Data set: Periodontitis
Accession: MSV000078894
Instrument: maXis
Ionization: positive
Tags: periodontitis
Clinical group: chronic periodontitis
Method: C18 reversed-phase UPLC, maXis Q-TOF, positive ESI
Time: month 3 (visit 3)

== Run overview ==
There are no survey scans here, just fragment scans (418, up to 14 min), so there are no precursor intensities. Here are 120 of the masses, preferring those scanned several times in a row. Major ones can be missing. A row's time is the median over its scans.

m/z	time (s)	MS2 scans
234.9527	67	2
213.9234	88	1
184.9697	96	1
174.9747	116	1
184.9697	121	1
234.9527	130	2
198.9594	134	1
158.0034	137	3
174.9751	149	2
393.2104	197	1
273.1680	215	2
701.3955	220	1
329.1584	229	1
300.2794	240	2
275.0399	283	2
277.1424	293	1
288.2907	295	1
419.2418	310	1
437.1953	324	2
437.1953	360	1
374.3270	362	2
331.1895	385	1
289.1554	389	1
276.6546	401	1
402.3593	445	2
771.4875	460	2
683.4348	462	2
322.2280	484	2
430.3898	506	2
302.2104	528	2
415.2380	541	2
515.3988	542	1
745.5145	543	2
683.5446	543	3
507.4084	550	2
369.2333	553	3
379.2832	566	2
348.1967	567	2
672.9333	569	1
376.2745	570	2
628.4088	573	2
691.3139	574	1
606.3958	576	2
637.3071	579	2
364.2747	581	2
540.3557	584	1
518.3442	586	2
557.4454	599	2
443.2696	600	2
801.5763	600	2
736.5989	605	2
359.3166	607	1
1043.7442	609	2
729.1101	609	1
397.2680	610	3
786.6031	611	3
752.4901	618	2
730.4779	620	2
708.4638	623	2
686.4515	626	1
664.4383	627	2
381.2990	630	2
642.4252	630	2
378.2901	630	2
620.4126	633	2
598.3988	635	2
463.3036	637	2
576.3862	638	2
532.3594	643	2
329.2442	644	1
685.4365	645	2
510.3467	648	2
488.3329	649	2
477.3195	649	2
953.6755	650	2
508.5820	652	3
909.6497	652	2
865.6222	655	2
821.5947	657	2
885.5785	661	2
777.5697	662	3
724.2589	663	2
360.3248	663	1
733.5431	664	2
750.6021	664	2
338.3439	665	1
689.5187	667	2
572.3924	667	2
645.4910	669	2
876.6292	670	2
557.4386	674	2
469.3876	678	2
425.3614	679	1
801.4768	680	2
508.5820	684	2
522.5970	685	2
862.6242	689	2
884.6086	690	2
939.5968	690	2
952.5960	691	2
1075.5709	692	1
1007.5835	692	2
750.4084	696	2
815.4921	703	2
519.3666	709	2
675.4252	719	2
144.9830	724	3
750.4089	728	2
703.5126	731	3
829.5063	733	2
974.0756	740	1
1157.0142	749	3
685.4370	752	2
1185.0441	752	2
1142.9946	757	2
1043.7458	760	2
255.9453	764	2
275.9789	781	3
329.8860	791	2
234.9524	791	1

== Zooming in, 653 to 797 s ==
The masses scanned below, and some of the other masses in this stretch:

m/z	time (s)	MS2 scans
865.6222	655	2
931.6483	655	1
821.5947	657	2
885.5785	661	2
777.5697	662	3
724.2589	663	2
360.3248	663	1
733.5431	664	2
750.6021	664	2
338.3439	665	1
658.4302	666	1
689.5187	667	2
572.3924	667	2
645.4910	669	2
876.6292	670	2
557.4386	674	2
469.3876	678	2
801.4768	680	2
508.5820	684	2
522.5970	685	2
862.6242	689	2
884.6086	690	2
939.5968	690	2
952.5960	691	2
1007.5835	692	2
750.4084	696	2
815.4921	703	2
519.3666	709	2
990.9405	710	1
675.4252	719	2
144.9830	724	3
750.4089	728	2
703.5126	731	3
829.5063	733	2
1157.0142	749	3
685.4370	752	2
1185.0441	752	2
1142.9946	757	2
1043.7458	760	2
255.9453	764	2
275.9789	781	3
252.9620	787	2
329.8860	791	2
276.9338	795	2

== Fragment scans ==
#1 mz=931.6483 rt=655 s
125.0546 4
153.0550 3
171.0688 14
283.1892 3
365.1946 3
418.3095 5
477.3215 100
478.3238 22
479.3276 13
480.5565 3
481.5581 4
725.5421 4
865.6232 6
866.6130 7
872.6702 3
Best ion formula, uncertain: C52H92NaO12+.

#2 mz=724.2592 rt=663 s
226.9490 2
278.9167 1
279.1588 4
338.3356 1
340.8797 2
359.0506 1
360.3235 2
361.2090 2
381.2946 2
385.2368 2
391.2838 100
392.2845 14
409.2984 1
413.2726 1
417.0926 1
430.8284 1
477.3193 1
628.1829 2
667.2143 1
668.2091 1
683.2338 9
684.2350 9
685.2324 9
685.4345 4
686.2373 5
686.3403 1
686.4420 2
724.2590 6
Ranked ion formulas (unconfirmed): C30H47NO17P+, score 0.09.

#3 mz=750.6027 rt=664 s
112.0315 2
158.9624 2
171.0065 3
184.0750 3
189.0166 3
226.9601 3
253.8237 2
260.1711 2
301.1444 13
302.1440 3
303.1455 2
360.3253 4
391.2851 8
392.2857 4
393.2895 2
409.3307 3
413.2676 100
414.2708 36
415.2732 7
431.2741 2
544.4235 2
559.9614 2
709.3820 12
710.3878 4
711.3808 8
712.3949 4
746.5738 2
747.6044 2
Ranked ion formulas (unconfirmed): C41H85NO8P+, score 0.34.

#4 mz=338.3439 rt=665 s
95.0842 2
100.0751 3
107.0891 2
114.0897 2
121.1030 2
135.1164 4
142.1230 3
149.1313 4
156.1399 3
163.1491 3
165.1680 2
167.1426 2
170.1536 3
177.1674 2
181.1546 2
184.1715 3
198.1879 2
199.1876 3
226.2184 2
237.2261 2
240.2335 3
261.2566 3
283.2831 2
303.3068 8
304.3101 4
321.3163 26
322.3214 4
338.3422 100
Lipid FA 22:1 amide (C22H43NO, [M+H]+); chains and positions are not fixed.
Assigned peaks: 338.3422 precursor; 321.3163 C22H41O+ loss of NH3; 303.3068 C22H39+ loss of H2O + NH3; 261.2566 C19H33+; 240.2335 C15H30NO+ loss of C7H14; 226.2184 C14H28NO+; 198.1879 C12H24NO+; 184.1715 C11H22NO+; 170.1536 C10H20NO+; 167.1426 C11H19O+; 163.1491 C12H19+; 156.1399 C9H18NO+; 149.1313 C11H17+; 142.1230 C8H16NO+; 135.1164 C10H15+; 121.1030 C9H13+; 100.0751 C5H10NO+; 95.0842 C7H11+

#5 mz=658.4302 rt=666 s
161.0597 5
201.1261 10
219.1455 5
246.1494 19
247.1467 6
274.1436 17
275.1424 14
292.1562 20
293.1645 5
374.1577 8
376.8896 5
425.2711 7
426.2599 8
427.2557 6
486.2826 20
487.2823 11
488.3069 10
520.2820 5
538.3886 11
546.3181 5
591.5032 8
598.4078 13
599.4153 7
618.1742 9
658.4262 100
Ranked ion formulas (unconfirmed): C38H60NO8+, score 0.22. Neutral losses: C2H4O2 to 598.4078.

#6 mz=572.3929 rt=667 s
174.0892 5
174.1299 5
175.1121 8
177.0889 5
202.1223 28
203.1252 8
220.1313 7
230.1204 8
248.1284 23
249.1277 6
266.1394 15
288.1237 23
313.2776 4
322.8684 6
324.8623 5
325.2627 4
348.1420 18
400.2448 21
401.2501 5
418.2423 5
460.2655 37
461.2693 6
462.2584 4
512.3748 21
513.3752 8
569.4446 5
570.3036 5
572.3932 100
Neutral losses: C2H4O2 to 512.3748.

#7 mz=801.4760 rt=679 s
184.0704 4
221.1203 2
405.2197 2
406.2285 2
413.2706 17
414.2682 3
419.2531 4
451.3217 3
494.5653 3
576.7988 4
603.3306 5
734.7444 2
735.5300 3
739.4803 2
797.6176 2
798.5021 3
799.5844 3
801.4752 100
[M+Na]+ of C43H70O12; best candidate, uncertain: Trinactin, CCC1CC2CCC(O2)C(C)C(=O)OC(CC)CC2CCC(O2)C(C)C(=O)OC(CC)CC2CCC(O2)C(C)C(=O)OC(C)CC2CCC(O2)C(C)C(=O)O1.
Assigned peaks: 801.4752 precursor; 739.4803 C42H68NaO9+ loss of CH2O3; 603.3306 C28H52NaO12+; 419.2531 C26H36NaO3+

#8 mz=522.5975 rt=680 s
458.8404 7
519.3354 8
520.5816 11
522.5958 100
The ion is C36H76N+.

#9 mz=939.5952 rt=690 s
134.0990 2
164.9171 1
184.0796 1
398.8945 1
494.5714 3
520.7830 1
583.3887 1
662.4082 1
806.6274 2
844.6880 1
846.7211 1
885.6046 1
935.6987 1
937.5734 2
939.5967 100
Best ion formula, uncertain: C56H84NaO10+. A better scan would help confirm this.

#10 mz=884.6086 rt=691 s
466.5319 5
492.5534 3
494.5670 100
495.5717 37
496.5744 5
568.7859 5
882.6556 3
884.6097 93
Likely the lipid Hex2Cer 34:1;O2 (C46H87NO13, [M+Na]+). A better scan would help confirm this.
Assigned peaks: 884.6097 precursor; 494.5670 C34H72N+; 466.5319 C32H68N+

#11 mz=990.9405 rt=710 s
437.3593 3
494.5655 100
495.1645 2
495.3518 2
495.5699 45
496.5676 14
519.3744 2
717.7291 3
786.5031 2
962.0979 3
Best ion formula, uncertain: C63H124NO6+.
Assigned peaks: 494.5655 C34H72N+

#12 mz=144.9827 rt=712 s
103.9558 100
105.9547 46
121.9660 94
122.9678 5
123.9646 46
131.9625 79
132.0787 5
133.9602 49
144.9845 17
Likely inorganic or metal-containing ion.

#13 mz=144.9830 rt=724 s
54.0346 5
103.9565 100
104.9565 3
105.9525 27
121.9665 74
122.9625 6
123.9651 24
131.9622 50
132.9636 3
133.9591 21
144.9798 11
Likely inorganic or metal-containing ion.

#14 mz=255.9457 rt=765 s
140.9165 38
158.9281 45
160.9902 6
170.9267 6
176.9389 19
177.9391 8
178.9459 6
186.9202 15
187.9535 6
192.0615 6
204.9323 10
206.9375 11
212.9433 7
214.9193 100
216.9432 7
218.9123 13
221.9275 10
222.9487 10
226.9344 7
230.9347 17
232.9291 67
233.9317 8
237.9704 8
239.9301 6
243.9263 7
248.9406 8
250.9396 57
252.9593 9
Likely inorganic or metal-containing ion.

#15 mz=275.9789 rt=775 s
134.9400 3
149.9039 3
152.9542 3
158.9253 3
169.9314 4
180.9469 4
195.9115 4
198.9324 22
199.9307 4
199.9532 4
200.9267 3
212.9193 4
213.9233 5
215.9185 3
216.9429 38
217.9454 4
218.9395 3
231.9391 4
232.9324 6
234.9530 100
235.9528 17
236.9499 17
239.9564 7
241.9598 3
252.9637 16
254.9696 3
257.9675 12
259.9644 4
Likely inorganic or metal-containing ion.

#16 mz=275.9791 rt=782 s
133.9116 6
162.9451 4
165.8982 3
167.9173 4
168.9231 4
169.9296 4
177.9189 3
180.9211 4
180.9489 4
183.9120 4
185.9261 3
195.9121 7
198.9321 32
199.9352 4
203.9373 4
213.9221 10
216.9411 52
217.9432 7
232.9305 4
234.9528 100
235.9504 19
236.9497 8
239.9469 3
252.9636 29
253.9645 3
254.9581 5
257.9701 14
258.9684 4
Likely inorganic or metal-containing ion.

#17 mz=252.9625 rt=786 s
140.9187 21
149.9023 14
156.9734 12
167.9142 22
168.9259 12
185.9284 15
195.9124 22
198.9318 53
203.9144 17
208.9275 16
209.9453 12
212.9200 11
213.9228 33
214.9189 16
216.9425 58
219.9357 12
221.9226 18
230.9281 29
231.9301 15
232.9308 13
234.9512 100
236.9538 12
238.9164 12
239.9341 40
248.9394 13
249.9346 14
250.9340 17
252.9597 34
Neutral losses: H2O to 234.9512, CH5N to 221.9226, 2 H2O to 216.9425, 3 H2O to 198.9318.

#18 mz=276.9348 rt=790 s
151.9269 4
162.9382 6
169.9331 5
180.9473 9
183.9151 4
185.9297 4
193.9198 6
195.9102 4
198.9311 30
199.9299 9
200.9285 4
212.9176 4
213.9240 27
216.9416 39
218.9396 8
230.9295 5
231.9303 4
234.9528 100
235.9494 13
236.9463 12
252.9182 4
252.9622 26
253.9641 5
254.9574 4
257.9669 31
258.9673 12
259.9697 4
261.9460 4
Likely inorganic or metal-containing ion.

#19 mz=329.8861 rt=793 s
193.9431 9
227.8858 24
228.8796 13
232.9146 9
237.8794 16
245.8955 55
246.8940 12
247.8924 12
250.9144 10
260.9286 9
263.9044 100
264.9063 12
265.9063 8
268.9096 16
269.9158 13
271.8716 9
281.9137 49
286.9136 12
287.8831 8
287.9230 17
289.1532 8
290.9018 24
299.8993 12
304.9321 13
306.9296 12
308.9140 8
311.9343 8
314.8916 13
Likely inorganic or metal-containing ion.

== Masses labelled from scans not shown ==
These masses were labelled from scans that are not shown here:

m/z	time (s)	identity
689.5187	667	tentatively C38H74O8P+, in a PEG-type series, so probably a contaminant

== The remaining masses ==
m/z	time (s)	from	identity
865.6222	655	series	probably an ethoxylated polymer, in a series 44.026 Da apart in neutral mass
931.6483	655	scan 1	tentatively C52H92NaO12+
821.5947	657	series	probably an ethoxylated polymer, in a series 44.026 Da apart in neutral mass
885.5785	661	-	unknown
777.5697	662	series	probably an ethoxylated polymer, in a series 44.026 Da apart in neutral mass
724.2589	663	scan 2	unknown
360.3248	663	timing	probably [M+Na]+ of the molecule that gives 338.3439 (FA 22:1 amide), usually a lab contaminant
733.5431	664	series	probably an ethoxylated polymer, in a series 44.026 Da apart in neutral mass
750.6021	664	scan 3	unknown
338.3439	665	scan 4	FA 22:1 amide, C22H43NO [M+H]+, usually a lab contaminant
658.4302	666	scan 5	unknown
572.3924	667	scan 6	unknown
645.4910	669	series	probably an ethoxylated polymer, in a series 44.026 Da apart in neutral mass
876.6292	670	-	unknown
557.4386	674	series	probably an ethoxylated polymer, in a series 44.026 Da apart in neutral mass
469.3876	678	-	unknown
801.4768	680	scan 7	tentatively Trinactin, C43H70O12 [M+Na]+
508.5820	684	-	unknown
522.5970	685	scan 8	probably C36H76N+
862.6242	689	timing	probably [M+H]+ of the molecule that gives 884.6086 (likely Hex2Cer 34:1;O2)
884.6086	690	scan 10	likely Hex2Cer 34:1;O2, C46H87NO13 [M+Na]+
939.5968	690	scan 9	tentatively C56H84NaO10+
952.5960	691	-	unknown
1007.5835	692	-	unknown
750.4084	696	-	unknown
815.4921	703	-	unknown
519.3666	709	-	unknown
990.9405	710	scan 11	tentatively C63H124NO6+
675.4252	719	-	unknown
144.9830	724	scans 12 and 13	probably an inorganic or metal-containing ion
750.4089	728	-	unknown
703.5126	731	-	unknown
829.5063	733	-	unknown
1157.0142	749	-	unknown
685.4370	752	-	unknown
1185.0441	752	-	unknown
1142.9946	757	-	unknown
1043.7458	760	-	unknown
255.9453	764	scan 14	probably an inorganic or metal-containing ion
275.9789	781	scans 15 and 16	probably an inorganic or metal-containing ion
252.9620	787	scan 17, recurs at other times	unknown (perhaps background, or a peak's tail)
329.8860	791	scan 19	probably an inorganic or metal-containing ion
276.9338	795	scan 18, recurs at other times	probably an inorganic or metal-containing ion (perhaps background, or a peak's tail)

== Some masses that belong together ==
- At 665 s, 2 masses probably come from one molecule, FA 22:1 amide (C22H43NO), usually a lab contaminant: 338.3439 [M+H]+ and 360.3248 [M+Na]+.
- At 690 s, 2 masses probably come from one molecule, likely Hex2Cer 34:1;O2 (C46H87NO13): 884.6086 [M+Na]+ and 862.6242 [M+H]+.